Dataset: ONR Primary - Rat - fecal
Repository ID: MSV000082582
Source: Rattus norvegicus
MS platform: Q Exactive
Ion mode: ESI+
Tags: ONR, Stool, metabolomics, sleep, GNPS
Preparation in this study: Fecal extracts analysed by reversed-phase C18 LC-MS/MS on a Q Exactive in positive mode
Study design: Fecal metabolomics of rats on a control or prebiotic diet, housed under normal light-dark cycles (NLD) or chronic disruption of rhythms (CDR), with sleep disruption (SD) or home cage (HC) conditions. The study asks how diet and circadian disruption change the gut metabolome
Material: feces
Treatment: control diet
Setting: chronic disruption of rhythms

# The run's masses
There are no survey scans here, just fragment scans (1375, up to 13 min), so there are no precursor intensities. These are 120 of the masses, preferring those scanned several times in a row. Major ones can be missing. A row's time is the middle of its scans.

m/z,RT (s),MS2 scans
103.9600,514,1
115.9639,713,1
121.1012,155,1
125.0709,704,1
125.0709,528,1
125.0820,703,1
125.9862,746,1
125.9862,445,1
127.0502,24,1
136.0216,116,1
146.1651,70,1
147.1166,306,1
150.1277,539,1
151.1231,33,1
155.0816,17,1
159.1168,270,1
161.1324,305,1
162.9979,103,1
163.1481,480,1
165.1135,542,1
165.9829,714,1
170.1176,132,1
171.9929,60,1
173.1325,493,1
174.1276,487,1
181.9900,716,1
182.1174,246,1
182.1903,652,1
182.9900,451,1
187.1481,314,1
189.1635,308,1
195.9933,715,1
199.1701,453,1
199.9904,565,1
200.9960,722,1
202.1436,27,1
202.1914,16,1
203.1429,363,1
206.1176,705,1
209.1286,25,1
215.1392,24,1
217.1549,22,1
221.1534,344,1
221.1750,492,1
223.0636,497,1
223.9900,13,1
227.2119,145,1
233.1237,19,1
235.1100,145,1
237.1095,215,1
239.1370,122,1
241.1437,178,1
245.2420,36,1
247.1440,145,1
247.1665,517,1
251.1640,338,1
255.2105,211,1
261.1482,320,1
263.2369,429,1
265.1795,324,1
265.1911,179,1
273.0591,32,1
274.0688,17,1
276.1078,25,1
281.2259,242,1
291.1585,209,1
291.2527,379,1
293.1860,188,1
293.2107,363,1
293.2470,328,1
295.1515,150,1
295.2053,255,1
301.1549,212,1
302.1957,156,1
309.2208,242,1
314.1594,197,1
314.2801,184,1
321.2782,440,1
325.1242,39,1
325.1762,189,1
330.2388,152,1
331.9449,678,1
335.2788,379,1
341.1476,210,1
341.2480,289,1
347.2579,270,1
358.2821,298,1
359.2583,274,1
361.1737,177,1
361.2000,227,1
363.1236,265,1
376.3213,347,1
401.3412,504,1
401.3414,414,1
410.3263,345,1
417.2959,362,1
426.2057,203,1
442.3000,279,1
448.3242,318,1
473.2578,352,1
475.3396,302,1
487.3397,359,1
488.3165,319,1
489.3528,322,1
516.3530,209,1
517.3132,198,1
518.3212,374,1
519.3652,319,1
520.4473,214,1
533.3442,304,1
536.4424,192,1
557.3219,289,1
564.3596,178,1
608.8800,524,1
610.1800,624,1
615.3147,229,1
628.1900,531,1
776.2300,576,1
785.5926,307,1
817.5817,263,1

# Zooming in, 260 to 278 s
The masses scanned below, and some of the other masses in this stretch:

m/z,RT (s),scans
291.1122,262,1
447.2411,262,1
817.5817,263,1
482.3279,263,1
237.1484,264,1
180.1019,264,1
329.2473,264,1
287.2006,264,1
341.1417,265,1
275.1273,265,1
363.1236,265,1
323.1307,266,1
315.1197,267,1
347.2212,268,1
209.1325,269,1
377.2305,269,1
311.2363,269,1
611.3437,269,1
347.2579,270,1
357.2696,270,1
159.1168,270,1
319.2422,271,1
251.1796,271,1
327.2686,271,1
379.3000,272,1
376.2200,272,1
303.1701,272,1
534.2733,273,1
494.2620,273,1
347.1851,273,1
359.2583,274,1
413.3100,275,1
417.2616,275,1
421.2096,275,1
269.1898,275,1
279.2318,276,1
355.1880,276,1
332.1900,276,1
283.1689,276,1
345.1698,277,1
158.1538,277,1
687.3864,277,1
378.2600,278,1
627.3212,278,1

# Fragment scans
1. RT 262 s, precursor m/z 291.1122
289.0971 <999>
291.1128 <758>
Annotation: Best ion formula, uncertain: C18H15N2O2+. This scan alone may not settle the call.

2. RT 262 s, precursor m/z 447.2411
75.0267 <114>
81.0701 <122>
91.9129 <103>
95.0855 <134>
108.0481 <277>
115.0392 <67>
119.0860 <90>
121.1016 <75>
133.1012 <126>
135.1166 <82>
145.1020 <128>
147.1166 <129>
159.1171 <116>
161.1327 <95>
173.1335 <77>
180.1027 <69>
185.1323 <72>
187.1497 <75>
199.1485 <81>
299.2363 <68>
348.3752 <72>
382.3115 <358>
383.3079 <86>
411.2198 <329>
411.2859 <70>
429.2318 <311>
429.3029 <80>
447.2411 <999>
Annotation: Best ion formula, uncertain: C22H39O7S+.
Peak formulas, by exact mass: 75.0267 = C3H7S+; 81.0701 = C6H9+; 95.0855 = C7H11+; 115.0392 = C5H7O3+; 119.0860 = C9H11+; 121.1016 = C9H13+; 133.1012 = C10H13+; 135.1166 = C10H15+; 145.1020 = C11H13+; 147.1166 = C11H15+; 159.1171 = C12H15+; 161.1327 = C12H17+; 173.1335 = C13H17+; 185.1323 = C14H17+; 199.1485 = C15H19+; 299.2363 = C21H31O+; 411.2198 = C22H35O5S+ (loss of 2 H2O); 429.2318 = C22H37O6S+ (loss of H2O); 447.2411 = C22H39O7S+ precursor

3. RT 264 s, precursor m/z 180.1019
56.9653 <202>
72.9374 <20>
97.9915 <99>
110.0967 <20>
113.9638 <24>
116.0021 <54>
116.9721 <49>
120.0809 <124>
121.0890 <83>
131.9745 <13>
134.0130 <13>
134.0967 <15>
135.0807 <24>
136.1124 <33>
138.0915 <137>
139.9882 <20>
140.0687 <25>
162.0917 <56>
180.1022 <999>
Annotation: Composition C10H14NO2+; not identified further.
Peak formulas, by exact mass: 110.0967 = C7H12N+ (loss of C3H2O2); 120.0809 = C8H10N+ (loss of C2H4O2); 121.0890 = C8H11N+•; 134.0967 = C9H12N+ (loss of CH2O2); 135.0807 = C9H11O+ (loss of CH3NO); 136.1124 = C9H14N+ (loss of CO2); 138.0915 = C8H12NO+ (loss of C2H2O); 162.0917 = C10H12NO+ (loss of H2O); 180.1022 = C10H14NO2+ precursor

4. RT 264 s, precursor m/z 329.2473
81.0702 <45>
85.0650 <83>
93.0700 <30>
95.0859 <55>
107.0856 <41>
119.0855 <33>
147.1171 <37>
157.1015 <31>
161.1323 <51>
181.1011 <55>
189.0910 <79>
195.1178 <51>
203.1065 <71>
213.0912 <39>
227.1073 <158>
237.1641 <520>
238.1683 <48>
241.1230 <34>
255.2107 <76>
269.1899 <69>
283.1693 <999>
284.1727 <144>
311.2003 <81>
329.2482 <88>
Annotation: Fragments with one fitting formula: 161.1323 C12H17+, 95.0859 C7H11+, 85.0650 C5H9O+. Formula: undetermined. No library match.

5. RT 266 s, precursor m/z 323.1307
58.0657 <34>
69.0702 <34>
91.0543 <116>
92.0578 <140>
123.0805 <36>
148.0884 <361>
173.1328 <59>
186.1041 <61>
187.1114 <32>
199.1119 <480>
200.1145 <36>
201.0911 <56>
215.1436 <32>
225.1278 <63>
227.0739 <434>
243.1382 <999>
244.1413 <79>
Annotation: Ranked ion formulas (unconfirmed): C17H23O4S+, score 0.61. Assuming C17H23O4S+: fragment formulas: 243.1382 C16H19O2+, 227.0739 C11H15O3S+, 225.1278 C16H17O+, 201.0911 C13H13O2+, 199.1119 C14H15O+, 173.1328 C13H17+, 91.0543 C7H7+. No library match.

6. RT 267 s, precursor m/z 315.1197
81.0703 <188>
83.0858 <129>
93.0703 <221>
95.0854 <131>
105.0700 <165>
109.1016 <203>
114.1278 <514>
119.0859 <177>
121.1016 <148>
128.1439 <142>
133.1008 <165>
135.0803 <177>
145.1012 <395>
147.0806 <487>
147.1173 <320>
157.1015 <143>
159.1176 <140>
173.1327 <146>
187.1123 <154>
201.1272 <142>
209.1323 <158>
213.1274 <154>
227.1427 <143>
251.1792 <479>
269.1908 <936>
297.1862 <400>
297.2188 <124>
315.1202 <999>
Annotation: Fragments with one fitting formula: 173.1327 C13H17+, 159.1176 C12H15+, 157.1015 C12H13+, 147.1173 C11H15+, 145.1012 C11H13+, 135.0803 C9H11O+, 133.1008 C10H13+, 121.1016 C9H13+, 119.0859 C9H11+, 114.1278 C7H16N+, 109.1016 C8H13+, 105.0700 C8H9+, 95.0854 C7H11+, 93.0703 C7H9+, 83.0858 C6H11+, 81.0703 C6H9+. Formula: undetermined. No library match.

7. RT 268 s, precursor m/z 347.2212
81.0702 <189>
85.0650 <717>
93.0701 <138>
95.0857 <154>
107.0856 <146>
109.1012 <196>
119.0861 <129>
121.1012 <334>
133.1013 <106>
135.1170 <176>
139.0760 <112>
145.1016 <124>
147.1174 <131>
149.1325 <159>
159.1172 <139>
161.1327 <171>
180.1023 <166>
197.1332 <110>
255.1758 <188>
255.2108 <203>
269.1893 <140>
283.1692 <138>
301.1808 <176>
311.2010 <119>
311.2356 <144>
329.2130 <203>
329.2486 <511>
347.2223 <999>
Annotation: Ion C21H31O4+, likely [M+H]+ of C21H30O4; structure open.
Possible structures (probability): CC(=O)C1CCC2C3CCC4=CC(=O)C(O)(O)CC4(C)C3CCC12C as [M+H]+ 7%; Tetrahydrocortisone, CC12CCC(O)CC1CCC1C2C(=O)CC2(C)C1CCC2(O)C(=O)CO as [M+H-H2O]+ 5%; CC12CCC3C(CCC4CC(OC=O)CCC43C)C1CC=C2OC=O as [M+H]+ 4%; CC(=O)C1CCC2C3CCC45OC4OC(=O)CCC5(C)C3CCC12C as [M+H]+ 4%; something else 80%
Peak formulas, by exact mass: 81.0702 = C6H9+; 85.0650 = C5H9O+; 93.0701 = C7H9+; 95.0857 = C7H11+; 107.0856 = C8H11+; 109.1012 = C8H13+; 119.0861 = C9H11+; 121.1012 = C9H13+; 133.1013 = C10H13+; 135.1170 = C10H15+; 139.0760 = C8H11O2+; 145.1016 = C11H13+; 147.1174 = C11H15+; 149.1325 = C11H17+ (loss of C10H14O4); 159.1172 = C12H15+ (loss of C9H16O4); 161.1327 = C12H17+ (loss of C9H14O4); 197.1332 = C15H17+ (loss of C6H14O4); 255.2108 = C19H27+ (loss of C2H4O4); 269.1893 = C19H25O+ (loss of C2H6O3); 283.1692 = C19H23O2+; 301.1808 = C19H25O3+ (loss of C2H6O); 311.2010 = C21H27O2+ (loss of 2 H2O); 347.2223 = C21H31O4+ precursor

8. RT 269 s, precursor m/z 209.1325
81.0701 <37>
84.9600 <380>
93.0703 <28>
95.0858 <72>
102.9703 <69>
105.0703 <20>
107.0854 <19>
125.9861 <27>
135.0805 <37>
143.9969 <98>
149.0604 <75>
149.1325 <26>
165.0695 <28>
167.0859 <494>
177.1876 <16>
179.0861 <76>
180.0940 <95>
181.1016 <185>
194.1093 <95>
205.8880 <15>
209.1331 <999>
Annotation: Best ion formula, uncertain: C16H17+.
Peak formulas, by exact mass: 81.0701 = C6H9+ (loss of C10H8); 93.0703 = C7H9+ (loss of C9H8); 95.0858 = C7H11+ (loss of C9H6); 105.0703 = C8H9+ (loss of C8H8); 165.0695 = C13H9+ (loss of C3H8); 167.0859 = C13H11+ (loss of C3H6); 179.0861 = C14H11+ (loss of C2H6); 180.0940 = C14H12+•; 181.1016 = C14H13+ (loss of C2H4); 194.1093 = C15H14+•; 209.1331 = C16H17+ precursor

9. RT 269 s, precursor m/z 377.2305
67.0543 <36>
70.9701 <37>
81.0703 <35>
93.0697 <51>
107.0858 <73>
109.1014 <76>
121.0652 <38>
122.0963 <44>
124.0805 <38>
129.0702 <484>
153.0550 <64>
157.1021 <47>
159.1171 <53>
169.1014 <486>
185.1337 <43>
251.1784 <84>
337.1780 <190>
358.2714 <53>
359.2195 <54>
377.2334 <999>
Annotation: Best ion formula, uncertain: C22H33O5+.
Peak formulas, by exact mass: 67.0543 = C5H7+; 81.0703 = C6H9+; 93.0697 = C7H9+; 107.0858 = C8H11+; 109.1014 = C8H13+; 121.0652 = C8H9O+; 129.0702 = C10H9+; 153.0550 = C8H9O3+; 157.1021 = C12H13+; 159.1171 = C12H15+; 169.1014 = C13H13+; 377.2334 = C22H33O5+ precursor

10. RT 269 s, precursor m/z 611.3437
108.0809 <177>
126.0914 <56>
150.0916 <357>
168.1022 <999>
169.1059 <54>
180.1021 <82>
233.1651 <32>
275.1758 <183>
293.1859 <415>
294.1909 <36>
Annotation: Best ion formula, uncertain: C33H47N4O7+.
Peak formulas, by exact mass: 108.0809 = C7H10N+; 126.0914 = C7H12NO+; 150.0916 = C9H12NO+; 168.1022 = C9H14NO2+; 180.1021 = C10H14NO2+; 275.1758 = C16H23N2O2+; 293.1859 = C16H25N2O3+

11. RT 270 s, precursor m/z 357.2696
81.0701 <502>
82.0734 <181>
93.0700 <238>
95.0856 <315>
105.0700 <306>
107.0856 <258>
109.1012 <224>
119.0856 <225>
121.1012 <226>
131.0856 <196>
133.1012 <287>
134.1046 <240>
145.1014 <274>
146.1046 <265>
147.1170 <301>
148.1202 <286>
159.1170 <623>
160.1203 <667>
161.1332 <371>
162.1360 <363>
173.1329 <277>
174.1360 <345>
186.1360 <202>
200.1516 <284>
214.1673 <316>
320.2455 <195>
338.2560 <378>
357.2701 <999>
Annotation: Fragments with one fitting formula: 147.1170 C11H15+, 145.1014 C11H13+, 133.1012 C10H13+, 131.0856 C10H11+, 121.1012 C9H13+, 119.0856 C9H11+, 109.1012 C8H13+, 107.0856 C8H11+, 105.0700 C8H9+, 95.0856 C7H11+, 93.0700 C7H9+, 81.0701 C6H9+. Formula: undetermined. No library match.

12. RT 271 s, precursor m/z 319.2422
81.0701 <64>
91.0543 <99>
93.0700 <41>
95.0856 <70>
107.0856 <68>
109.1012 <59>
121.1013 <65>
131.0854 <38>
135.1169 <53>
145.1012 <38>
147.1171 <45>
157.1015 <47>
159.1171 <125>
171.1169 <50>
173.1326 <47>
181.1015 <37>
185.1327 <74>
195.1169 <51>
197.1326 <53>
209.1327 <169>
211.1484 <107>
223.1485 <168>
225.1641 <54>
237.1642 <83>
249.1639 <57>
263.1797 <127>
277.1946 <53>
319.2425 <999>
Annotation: Best ion formula, uncertain: C24H31+.
Peak formulas, by exact mass: 81.0701 = C6H9+; 91.0543 = C7H7+; 93.0700 = C7H9+; 95.0856 = C7H11+; 107.0856 = C8H11+; 109.1012 = C8H13+; 121.1013 = C9H13+ (loss of C15H18); 131.0854 = C10H11+ (loss of C14H20); 135.1169 = C10H15+ (loss of C14H16); 145.1012 = C11H13+ (loss of C13H18); 147.1171 = C11H15+ (loss of C13H16); 157.1015 = C12H13+ (loss of C12H18); 159.1171 = C12H15+ (loss of C12H16); 171.1169 = C13H15+ (loss of C11H16); 173.1326 = C13H17+ (loss of C11H14); 181.1015 = C14H13+ (loss of C10H18); 185.1327 = C14H17+ (loss of C10H14); 195.1169 = C15H15+ (loss of C9H16); 197.1326 = C15H17+ (loss of C9H14); 209.1327 = C16H17+ (loss of C8H14); 211.1484 = C16H19+ (loss of C8H12); 223.1485 = C17H19+ (loss of C7H12); 225.1641 = C17H21+ (loss of C7H10); 237.1642 = C18H21+ (loss of C6H10); 249.1639 = C19H21+ (loss of C5H10); 263.1797 = C20H23+ (loss of C4H8); 277.1946 = C21H25+ (loss of C3H6); 319.2425 = C24H31+ precursor

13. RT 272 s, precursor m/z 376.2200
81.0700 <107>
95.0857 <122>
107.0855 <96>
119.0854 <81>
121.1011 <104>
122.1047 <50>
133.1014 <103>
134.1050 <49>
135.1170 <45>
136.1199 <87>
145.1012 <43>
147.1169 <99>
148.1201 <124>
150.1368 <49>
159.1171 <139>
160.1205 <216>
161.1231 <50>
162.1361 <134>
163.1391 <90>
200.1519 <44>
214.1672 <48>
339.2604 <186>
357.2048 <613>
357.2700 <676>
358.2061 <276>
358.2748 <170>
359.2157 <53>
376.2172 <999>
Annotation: Fragments with one fitting formula: 159.1171 C12H15+, 147.1169 C11H15+, 145.1012 C11H13+, 135.1170 C10H15+, 133.1014 C10H13+, 121.1011 C9H13+, 119.0854 C9H11+, 107.0855 C8H11+, 95.0857 C7H11+, 81.0700 C6H9+. Formula: undetermined. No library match.

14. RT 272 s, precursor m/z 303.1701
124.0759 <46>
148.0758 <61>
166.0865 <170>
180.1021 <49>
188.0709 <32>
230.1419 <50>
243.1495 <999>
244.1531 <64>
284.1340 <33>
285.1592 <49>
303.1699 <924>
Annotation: [M+H]+ of C17H22N2O3; a weak lead is CCC1=C(C)C(=O)NC1=Cc1[nH]c(C)c(CCC(=O)O)c1C or something close to it. Class: Tetrapyrroles and derivatives.
Possible structures for C17H22N2O3 [M+H]+ (probability): CCC1=C(C)C(=O)NC1=Cc1[nH]c(C)c(CCC(=O)O)c1C 29%; CCC1=C(CC)C(=Cc2[nH]cc(CCC(=O)O)c2C)NC1=O 5%; CCC1=C(C)C(=O)NC1=Cc1cc(C)c(CCCC(=O)O)[nH]1 4%; something else 62%
Peak formulas, by exact mass: 124.0759 = C7H10NO+ (loss of C10H13NO2); 148.0758 = C9H10NO+ (loss of C8H13NO2); 166.0865 = C9H12NO2+ (loss of C8H11NO); 180.1021 = C10H14NO2+ (loss of C7H9NO); 243.1495 = C15H19N2O+ (loss of C2H4O2); 285.1592 = C17H21N2O2+ (loss of H2O); 303.1699 = C17H23N2O3+ precursor

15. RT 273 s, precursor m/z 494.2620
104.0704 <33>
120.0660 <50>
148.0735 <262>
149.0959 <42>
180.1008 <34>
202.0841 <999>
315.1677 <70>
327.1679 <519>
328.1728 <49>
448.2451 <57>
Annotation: Best ion formula, uncertain: C26H37N3NaO5+. Another ion of the same compound would help confirm this.
Peak formulas, by exact mass: 120.0660 = C4H10NO3+; 148.0735 = C7H11NNaO+; 149.0959 = C10H13O+; 202.0841 = C10H13NNaO2+; 315.1677 = C16H24N2NaO3+ (loss of C10H13NO2); 327.1679 = C17H24N2NaO3+ (loss of C9H13NO2)

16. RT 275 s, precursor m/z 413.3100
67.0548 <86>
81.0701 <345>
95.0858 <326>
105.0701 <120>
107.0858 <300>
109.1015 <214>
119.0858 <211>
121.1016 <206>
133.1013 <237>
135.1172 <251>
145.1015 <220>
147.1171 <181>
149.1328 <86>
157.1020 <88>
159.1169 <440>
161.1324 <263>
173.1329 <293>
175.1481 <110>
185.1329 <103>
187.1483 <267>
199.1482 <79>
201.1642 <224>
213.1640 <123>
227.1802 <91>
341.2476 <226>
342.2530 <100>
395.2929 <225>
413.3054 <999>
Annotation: Fragments with one fitting formula: 173.1329 C13H17+, 161.1324 C12H17+, 159.1169 C12H15+, 157.1020 C12H13+, 149.1328 C11H17+, 147.1171 C11H15+, 145.1015 C11H13+, 135.1172 C10H15+, 133.1013 C10H13+, 121.1016 C9H13+, 119.0858 C9H11+, 109.1015 C8H13+, 107.0858 C8H11+, 105.0701 C8H9+, 95.0858 C7H11+, 81.0701 C6H9+, 67.0548 C5H7+. Formula: undetermined. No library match.

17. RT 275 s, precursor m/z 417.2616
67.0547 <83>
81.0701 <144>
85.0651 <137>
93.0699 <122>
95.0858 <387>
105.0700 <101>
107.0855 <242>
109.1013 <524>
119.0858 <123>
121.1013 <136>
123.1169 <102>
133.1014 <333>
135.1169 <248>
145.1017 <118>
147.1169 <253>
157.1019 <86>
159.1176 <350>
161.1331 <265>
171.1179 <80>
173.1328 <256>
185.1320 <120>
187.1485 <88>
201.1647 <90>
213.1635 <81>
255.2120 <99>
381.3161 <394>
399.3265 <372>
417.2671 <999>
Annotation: Fragments with one fitting formula: 173.1328 C13H17+, 161.1331 C12H17+, 159.1176 C12H15+, 157.1019 C12H13+, 147.1169 C11H15+, 145.1017 C11H13+, 135.1169 C10H15+, 133.1014 C10H13+, 123.1169 C9H15+, 121.1013 C9H13+, 119.0858 C9H11+, 109.1013 C8H13+, 107.0855 C8H11+, 105.0700 C8H9+, 95.0858 C7H11+, 93.0699 C7H9+, 85.0651 C5H9O+, 81.0701 C6H9+, 67.0547 C5H7+. Formula: undetermined. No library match.

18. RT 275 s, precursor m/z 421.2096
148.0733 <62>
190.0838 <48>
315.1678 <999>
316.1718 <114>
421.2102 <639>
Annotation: Ion C23H30N2NaO4+, likely [M+Na]+ of C23H30N2O4; structure open.
Peak formulas, by exact mass: 148.0733 = C7H11NNaO+; 190.0838 = C9H13NNaO2+; 315.1678 = C16H24N2NaO3+ (loss of C7H6O); 421.2102 = C23H30N2NaO4+ precursor

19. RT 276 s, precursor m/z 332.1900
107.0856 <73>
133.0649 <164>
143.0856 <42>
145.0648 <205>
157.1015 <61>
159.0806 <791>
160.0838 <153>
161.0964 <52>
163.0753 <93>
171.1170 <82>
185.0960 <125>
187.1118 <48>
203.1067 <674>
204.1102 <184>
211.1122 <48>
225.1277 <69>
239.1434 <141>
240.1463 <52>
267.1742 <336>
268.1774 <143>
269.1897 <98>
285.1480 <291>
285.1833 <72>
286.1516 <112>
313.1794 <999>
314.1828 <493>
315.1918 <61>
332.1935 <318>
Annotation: Reads as calcium adduct ion (CaC18H30NO2+).

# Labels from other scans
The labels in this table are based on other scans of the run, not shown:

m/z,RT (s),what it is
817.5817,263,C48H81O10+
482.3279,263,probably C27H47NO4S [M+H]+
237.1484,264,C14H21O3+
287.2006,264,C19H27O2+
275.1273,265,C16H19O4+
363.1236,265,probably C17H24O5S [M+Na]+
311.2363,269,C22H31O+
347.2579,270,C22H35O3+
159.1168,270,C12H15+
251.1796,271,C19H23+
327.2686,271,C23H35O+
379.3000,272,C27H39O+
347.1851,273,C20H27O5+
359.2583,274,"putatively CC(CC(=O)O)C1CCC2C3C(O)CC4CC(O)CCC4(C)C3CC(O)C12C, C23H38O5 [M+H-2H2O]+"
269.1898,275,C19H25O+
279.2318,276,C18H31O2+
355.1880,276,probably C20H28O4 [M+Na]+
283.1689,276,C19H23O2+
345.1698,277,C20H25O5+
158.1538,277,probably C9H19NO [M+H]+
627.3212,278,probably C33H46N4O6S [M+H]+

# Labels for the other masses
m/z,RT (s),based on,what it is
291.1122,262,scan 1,tentatively C18H15N2O2+
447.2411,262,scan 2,tentatively C22H39O7S+
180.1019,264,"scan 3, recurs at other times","C10H14NO2+ (perhaps background, or a peak's tail)"
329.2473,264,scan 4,unknown
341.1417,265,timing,probably [M+H]+ of the molecule that gives 363.1236 (C17H24O5S)
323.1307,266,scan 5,unknown
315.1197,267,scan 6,unknown
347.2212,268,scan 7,probably C21H30O4 [M+H]+
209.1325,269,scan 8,tentatively C16H17+
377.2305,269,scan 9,tentatively C22H33O5+
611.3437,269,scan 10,tentatively C33H47N4O7+
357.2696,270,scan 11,unknown
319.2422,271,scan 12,tentatively C24H31+
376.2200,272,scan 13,unknown
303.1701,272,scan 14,"tentatively CCC1=C(C)C(=O)NC1=Cc1[nH]c(C)c(CCC(=O)O)c1C or an isomer, C17H22N2O3 [M+H]+"
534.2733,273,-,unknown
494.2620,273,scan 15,tentatively C26H37N3NaO5+
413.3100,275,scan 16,unknown
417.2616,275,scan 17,unknown
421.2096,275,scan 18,probably C23H30N2O4 [M+Na]+
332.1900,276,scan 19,probably a calcium adduct ion
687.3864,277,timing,probably [2M+Na]+ of the molecule that gives 355.1880 (C20H28O4)
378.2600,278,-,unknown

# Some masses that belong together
- At 265 s, 2 masses probably come from one molecule, C17H24O5S: 363.1236 [M+Na]+ and 341.1417 [M+H]+.
- At 276 s, 2 masses probably come from one molecule, C20H28O4: 355.1880 [M+Na]+ and 687.3864 [2M+Na]+.